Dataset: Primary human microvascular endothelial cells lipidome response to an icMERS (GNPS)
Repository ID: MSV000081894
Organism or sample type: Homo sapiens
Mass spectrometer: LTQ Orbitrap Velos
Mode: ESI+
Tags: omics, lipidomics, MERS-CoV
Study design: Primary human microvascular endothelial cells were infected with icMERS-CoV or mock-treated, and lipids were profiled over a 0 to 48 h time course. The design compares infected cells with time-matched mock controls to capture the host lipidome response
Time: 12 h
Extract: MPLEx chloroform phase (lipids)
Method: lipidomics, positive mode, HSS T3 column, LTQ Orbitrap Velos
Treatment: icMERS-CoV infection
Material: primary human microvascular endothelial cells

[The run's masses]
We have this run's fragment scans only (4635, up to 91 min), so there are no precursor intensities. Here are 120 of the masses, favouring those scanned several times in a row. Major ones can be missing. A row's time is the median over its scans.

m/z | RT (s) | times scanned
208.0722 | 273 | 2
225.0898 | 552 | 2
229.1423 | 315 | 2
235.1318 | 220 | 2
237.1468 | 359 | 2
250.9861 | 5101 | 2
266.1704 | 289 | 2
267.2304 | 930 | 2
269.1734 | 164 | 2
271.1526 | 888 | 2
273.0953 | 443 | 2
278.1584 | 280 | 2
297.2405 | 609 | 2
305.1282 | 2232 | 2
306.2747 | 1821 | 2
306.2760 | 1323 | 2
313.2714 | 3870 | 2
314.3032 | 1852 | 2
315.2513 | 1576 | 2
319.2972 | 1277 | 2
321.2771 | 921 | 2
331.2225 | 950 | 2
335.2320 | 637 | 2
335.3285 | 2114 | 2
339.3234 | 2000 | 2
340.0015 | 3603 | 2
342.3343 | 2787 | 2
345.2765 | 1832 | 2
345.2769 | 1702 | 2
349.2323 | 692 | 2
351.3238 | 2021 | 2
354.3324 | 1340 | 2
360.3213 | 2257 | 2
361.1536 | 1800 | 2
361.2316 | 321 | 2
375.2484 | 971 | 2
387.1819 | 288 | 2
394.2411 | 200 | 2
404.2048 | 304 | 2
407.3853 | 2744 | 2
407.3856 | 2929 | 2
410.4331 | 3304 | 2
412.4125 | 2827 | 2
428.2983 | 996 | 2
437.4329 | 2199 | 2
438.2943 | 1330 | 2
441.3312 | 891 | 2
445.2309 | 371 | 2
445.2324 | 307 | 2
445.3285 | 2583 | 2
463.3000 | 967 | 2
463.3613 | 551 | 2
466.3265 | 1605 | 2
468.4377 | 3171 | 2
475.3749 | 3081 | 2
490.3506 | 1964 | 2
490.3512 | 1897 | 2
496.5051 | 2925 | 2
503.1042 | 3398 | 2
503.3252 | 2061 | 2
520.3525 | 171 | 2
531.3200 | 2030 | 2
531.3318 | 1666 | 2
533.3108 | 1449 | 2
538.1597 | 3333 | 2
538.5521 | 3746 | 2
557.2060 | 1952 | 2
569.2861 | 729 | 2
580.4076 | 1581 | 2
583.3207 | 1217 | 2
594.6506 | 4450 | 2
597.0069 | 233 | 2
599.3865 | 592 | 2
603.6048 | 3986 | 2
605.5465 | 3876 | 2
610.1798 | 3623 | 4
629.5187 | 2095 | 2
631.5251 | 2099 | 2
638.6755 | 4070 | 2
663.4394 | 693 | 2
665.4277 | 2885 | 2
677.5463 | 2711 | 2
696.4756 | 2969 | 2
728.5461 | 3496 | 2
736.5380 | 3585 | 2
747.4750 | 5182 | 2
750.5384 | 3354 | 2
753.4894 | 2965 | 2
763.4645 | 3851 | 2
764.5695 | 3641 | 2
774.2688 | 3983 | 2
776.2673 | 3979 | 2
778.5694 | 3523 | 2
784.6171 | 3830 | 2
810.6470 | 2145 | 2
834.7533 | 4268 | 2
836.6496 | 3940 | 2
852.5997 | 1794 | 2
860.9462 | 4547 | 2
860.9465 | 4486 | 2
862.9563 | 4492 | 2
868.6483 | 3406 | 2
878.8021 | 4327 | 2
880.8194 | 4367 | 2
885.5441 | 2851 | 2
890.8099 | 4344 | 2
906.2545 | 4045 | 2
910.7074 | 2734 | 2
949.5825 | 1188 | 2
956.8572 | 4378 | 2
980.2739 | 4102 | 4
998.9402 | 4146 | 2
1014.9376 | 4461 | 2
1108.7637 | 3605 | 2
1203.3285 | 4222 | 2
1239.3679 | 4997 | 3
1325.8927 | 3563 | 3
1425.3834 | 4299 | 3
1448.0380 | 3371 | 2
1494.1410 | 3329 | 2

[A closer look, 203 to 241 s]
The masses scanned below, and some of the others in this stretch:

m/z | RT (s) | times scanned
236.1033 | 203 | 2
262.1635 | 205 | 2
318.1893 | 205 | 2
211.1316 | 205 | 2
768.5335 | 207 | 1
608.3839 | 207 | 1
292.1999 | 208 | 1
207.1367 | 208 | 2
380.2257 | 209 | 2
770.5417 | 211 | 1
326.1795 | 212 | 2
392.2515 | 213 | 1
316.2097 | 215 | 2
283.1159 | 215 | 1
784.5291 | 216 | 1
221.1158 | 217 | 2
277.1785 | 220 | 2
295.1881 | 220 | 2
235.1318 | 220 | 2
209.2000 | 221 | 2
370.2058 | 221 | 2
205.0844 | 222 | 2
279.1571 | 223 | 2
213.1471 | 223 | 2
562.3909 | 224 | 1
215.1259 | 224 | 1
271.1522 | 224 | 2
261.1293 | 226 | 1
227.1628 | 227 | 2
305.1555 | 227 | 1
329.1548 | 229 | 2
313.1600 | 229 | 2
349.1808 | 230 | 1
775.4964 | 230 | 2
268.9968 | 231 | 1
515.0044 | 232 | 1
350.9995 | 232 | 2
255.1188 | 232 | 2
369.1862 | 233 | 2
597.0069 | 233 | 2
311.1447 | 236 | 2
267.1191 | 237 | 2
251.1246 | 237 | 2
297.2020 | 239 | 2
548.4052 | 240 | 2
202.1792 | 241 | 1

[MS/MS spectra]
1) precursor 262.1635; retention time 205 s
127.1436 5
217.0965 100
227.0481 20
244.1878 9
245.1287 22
Tentative composition C12H24NO5+. This spectrum alone may not be enough to confirm it.

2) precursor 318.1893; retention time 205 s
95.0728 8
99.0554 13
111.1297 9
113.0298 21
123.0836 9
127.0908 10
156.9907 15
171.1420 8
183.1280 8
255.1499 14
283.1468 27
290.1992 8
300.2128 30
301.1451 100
Tentative composition C15H28NO6+. A better scan would help confirm this. Much of the strong signal is not assigned to this ion.

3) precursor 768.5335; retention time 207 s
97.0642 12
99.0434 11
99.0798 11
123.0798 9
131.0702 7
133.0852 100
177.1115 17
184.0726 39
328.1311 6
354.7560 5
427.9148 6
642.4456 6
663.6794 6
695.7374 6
By mass alone: 133.0852 C6H13O3+, 131.0702 C6H11O3+, 123.0798 C8H11O+, 99.0798 C6H11O+, 99.0434 C5H7O2+, 97.0642 C6H9O+. No formula scored well. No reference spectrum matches.

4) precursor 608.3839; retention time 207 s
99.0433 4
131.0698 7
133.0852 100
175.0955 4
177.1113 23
[M+NH4]+ of C26H54O14; best candidate, uncertain: HO-PEG13-OH, OCCOCCOCCOCCOCCOCCOCCOCCOCCOCCOCCOCCOCCO. Class: Organooxygen compounds.
Fragment ions:
177.1113 C8H17O4+
175.0955 C8H15O4+
133.0852 C6H13O3+
131.0698 C6H11O3+
99.0433 C5H7O2+
Candidates for C26H54O14 [M+NH4]+, with the chance of each:
HO-PEG13-OH, OCCOCCOCCOCCOCCOCCOCCOCCOCCOCCOCCOCCOCCO (0.60)
something else (0.40)

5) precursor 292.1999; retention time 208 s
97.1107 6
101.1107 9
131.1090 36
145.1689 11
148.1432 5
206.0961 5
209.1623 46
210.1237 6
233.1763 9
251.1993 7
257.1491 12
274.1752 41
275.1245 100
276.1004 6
Composition C16H26N3O2+; not identified further. A better scan would help confirm this. Much of the strong signal is not assigned to this ion.

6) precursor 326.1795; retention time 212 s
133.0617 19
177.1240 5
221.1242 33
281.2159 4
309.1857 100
Composition C13H28NO8+; not identified further. A better scan would help confirm this. Much of the strong signal is not assigned to this ion.

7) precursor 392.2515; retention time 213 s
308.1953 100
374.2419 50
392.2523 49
Likely formula C21H33N3O4 ([M+H]+, ion C21H34N3O4+). A better scan would help confirm this.
Fragment ions:
392.2523 C21H34N3O4+ precursor
374.2419 C21H32N3O3+ (loss of H2O)
308.1953 C16H26N3O3+ (loss of C5H8O)

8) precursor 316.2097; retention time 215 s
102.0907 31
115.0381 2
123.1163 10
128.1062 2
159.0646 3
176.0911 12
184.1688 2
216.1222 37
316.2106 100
[M+H]+ of C16H29NO5; a weak lead is COC(=O)CCC(=O)OCCN1C(C)(C)CC(O)CC1(C)C or something close to it. Class: Fatty Acyls.
Fragment ions:
316.2106 C16H30NO5+ precursor
216.1222 C10H18NO4+
184.1688 C11H22NO+
176.0911 C7H14NO4+
159.0646 C7H11O4+
128.1062 C7H14NO+
123.1163 C9H15+
115.0381 C5H7O3+
102.0907 C5H12NO+
Candidates for C16H29NO5 [M+H]+, with the chance of each:
COC(=O)CCC(=O)OCCN1C(C)(C)CC(O)CC1(C)C (0.37)
C=C(CC(=O)OC)OOCCN1C(C)(C)CC(O)CC1(C)C (0.07)
COC(=O)CCC(=O)OCCN1C(C)(C)CCC(O)C1(C)C (0.05)
something else (0.51)

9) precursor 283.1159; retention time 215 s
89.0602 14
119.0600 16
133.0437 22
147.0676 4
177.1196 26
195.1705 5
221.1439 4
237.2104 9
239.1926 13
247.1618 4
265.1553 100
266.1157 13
Composition C14H19O6+; not identified further. A better scan would help confirm this. Much of the strong signal is not assigned to this ion.

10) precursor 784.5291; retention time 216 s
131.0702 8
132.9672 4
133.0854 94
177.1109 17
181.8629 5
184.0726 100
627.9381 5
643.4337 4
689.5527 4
By mass alone: 133.0854 C6H13O3+, 131.0702 C6H11O3+. No formula scored well. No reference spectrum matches.

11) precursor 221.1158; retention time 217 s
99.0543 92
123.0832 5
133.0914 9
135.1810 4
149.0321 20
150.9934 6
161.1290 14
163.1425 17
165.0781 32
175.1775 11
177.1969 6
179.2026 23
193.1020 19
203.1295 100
Composition C13H17O3+; not identified further. A better scan would help confirm this. Much of the strong signal is not assigned to this ion.

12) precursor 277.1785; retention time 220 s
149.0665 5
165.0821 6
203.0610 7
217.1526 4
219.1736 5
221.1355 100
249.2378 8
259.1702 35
Composition C17H25O3+; not identified further. A better scan would help confirm this. Much of the strong signal is not assigned to this ion.

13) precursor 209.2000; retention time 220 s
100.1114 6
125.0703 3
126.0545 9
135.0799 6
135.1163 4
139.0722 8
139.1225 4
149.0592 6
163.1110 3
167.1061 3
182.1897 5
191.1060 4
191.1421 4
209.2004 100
Tentative composition C13H25N2+.

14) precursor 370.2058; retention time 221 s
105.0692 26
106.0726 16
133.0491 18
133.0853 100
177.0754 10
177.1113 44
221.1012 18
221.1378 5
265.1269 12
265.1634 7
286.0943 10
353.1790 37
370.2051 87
Precursor loses NH3 to 353.1790. Candidate ion formulas, none certain: C15H32NO9+, score 0.82. The first would be C15H28O9 as [M+NH4]+. If C15H32NO9+: assigned product ions: 353.1790 C15H29O9+, 265.1634 C12H25O6+, 265.1269 C11H21O7+, 221.1378 C10H21O5+, 221.1012 C9H17O6+, 177.1113 C8H17O4+, 177.0754 C7H13O5+, 133.0853 C6H13O3+, 133.0491 C5H9O4+, 105.0692 C8H9+. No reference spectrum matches.

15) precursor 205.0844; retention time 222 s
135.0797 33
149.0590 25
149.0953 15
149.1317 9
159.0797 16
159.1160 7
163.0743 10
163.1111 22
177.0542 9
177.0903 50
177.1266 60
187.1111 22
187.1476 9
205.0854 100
Tentative composition C12H13O3+.
Fragment ions:
205.0854 C12H13O3+ precursor
177.0903 C11H13O2+ (loss of CO)
177.0542 C10H9O3+ (loss of C2H4)
163.0743 C10H11O2+ (loss of C2H2O)
159.0797 C11H11O+ (loss of CH2O2)
149.0953 C10H13O+ (loss of C2O2)
149.0590 C9H9O2+ (loss of C3H4O)
135.0797 C9H11O+ (loss of C3H2O2)

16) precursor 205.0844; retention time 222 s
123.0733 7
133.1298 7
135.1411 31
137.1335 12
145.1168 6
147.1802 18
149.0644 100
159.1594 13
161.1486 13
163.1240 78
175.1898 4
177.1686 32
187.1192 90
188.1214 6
Tentative composition C12H13O3+. A better scan would help confirm this. Much of the strong signal is not assigned to this ion.

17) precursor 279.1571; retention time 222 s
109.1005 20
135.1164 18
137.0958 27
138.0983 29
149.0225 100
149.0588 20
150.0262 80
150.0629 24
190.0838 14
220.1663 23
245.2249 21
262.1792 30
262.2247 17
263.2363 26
Likely formula C16H22O4 ([M+H]+, ion C16H23O4+). Much of the strong signal is not assigned to this ion.

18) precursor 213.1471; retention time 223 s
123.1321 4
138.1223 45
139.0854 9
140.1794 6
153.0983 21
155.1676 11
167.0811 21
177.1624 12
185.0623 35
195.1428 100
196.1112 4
Tentative composition C12H21O3+. A better scan would help confirm this. Much of the strong signal is not assigned to this ion.

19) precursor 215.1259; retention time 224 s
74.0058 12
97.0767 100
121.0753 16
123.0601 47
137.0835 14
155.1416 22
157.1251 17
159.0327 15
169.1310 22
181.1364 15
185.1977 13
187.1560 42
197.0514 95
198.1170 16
By mass alone: 121.0753 C7H9N2+. No formula scored well. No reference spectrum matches.

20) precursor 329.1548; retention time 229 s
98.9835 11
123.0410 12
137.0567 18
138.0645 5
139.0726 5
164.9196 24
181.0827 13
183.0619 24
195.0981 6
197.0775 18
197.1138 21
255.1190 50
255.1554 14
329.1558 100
Tentative composition C14H26NaO7+. Another ion of the same compound would help confirm this.
Fragment ions:
329.1558 C14H26NaO7+ precursor
255.1554 C12H24NaO4+ (loss of C2H2O3)
255.1190 C11H20NaO5+ (loss of C3H6O2)
197.1138 C9H18NaO3+
197.0775 C8H14NaO4+
195.0981 C9H16NaO3+
183.0619 C7H12NaO4+
181.0827 C8H14NaO3+
139.0726 C6H12NaO2+
137.0567 C6H10NaO2+
123.0410 C5H8NaO2+

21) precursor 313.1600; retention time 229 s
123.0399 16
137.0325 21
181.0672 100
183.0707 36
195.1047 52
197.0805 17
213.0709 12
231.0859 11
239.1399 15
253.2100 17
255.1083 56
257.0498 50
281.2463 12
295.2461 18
Tentative composition C14H26NaO6+. A better scan would help confirm this. Much of the strong signal is not assigned to this ion.

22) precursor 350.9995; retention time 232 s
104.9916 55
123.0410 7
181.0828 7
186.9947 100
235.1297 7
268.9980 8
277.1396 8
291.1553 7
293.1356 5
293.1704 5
Probably not a sample metabolite as such: salt cluster ion, C8H12O8Na5+.

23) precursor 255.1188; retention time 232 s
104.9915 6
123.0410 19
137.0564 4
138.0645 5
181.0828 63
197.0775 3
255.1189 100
Tentative composition C11H20NaO5+.
Fragment ions:
255.1189 C11H20NaO5+ precursor
197.0775 C8H14NaO4+ (loss of C3H6O)
181.0828 C8H14NaO3+ (loss of C3H6O2)
137.0564 C6H10NaO2+
123.0410 C5H8NaO2+

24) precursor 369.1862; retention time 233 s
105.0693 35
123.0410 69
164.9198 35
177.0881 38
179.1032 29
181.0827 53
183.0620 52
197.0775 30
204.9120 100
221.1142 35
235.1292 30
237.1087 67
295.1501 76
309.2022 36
Likely formula C17H30O7 ([M+Na]+, ion C17H30NaO7+).
Fragment ions:
295.1501 C14H24NaO5+ (loss of C3H6O2)
237.1087 C11H18NaO4+
235.1292 C12H20NaO3+
221.1142 C11H18NaO3+
197.0775 C8H14NaO4+
183.0620 C7H12NaO4+
181.0827 C8H14NaO3+
179.1032 C9H16NaO2+
177.0881 C9H14NaO2+
123.0410 C5H8NaO2+
105.0693 C8H9+

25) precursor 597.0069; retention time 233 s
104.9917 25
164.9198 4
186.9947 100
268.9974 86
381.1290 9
Probably not a sample metabolite as such: salt cluster ion, C14H21O14Na8+.

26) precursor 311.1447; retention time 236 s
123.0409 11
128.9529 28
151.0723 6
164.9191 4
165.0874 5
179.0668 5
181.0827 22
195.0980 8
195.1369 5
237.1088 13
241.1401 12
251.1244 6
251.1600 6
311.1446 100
Tentative composition C14H24NaO6+.
Fragment ions:
311.1446 C14H24NaO6+ precursor
251.1244 C12H20NaO4+ (loss of C2H4O2)
241.1401 C11H22NaO4+ (loss of C3H2O2)
237.1088 C11H18NaO4+ (loss of C3H6O2)
195.1369 C12H19O2+
195.0980 C9H16NaO3+
181.0827 C8H14NaO3+
179.0668 C8H12NaO3+
165.0874 C8H14NaO2+
151.0723 C7H12NaO2+
123.0409 C5H8NaO2+

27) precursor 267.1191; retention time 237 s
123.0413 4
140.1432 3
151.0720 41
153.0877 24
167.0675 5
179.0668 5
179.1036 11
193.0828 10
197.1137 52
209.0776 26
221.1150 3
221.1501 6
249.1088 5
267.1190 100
Tentative composition C12H20NaO5+. This spectrum alone may not be enough to confirm it.
Fragment ions:
267.1190 C12H20NaO5+ precursor
249.1088 C12H18NaO4+ (loss of H2O)
209.0776 C9H14NaO4+ (loss of C3H6O)
197.1137 C9H18NaO3+ (loss of C3H2O2)
193.0828 C9H14NaO3+ (loss of C3H6O2)
179.1036 C9H16NaO2+ (loss of C3H4O3)
179.0668 C8H12NaO3+ (loss of C4H8O2)
167.0675 C7H12NaO3+
153.0877 C7H14NaO2+
151.0720 C7H12NaO2+
123.0413 C5H8NaO2+

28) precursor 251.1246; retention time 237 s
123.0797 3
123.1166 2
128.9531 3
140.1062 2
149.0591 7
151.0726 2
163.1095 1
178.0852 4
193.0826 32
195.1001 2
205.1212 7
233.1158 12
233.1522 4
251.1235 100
Likely formula C12H20O4 ([M+Na]+, ion C12H20NaO4+).
Fragment ions:
251.1235 C12H20NaO4+ precursor
195.1001 C11H15O3+
193.0826 C9H14NaO3+ (loss of C3H6O)
151.0726 C7H12NaO2+
149.0591 C9H9O2+
123.1166 C9H15+
123.0797 C8H11O+

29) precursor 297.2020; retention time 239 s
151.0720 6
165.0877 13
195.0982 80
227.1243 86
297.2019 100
Candidate ion formulas, none certain: C15H30NaO4+, score 0.21. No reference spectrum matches.

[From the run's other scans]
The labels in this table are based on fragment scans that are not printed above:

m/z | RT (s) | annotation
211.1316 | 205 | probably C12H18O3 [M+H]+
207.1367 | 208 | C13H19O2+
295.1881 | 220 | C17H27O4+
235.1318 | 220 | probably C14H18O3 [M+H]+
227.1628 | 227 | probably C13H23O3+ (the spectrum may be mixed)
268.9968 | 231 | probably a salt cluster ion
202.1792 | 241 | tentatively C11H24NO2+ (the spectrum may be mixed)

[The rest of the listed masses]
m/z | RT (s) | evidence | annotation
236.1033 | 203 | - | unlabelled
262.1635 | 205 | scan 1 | tentatively C12H24NO5+
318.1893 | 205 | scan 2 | tentatively C15H28NO6+ (the spectrum may be mixed)
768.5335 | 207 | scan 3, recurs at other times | unlabelled (perhaps background, or a peak's tail)
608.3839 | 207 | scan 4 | tentatively HO-PEG13-OH, C26H54O14 [M+NH4]+, usually a lab contaminant
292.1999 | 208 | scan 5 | probably C16H26N3O2+ (the spectrum may be mixed)
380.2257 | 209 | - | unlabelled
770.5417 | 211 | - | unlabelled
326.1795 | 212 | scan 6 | probably C13H28NO8+ (the spectrum may be mixed)
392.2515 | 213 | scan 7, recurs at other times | probably C21H33N3O4 [M+H]+ (perhaps background, or a peak's tail)
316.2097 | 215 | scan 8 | tentatively COC(=O)CCC(=O)OCCN1C(C)(C)CC(O)CC1(C)C or an isomer, C16H29NO5 [M+H]+, usually a lab contaminant
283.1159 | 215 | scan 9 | probably C14H19O6+ (the spectrum may be mixed)
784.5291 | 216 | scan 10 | unlabelled
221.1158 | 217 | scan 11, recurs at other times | probably C13H17O3+ (the spectrum may be mixed) (perhaps background, or a peak's tail)
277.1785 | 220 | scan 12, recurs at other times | probably C17H25O3+ (the spectrum may be mixed) (perhaps background, or a peak's tail)
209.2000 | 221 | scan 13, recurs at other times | tentatively C13H25N2+ (perhaps background, or a peak's tail)
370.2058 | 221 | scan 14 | unlabelled
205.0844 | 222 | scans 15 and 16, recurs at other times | tentatively C12H13O3+ (perhaps background, or a peak's tail)
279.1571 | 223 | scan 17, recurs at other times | probably C16H22O4 [M+H]+ (the spectrum may be mixed) (perhaps background, or a peak's tail)
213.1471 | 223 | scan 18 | tentatively C12H21O3+ (the spectrum may be mixed)
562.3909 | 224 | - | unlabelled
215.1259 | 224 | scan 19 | unlabelled
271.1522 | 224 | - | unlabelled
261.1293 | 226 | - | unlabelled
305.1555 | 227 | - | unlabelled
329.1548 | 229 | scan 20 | tentatively C14H26NaO7+
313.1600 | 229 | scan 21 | tentatively C14H26NaO6+ (the spectrum may be mixed)
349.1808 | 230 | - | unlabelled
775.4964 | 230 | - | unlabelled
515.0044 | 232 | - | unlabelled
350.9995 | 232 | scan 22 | probably a salt cluster ion
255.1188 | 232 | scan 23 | tentatively C11H20NaO5+
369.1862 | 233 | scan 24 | probably C17H30O7 [M+Na]+
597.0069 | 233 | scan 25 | probably a salt cluster ion
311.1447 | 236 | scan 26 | tentatively C14H24NaO6+
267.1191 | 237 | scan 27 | tentatively C12H20NaO5+
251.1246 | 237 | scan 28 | probably C12H20O4 [M+Na]+
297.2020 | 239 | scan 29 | unlabelled
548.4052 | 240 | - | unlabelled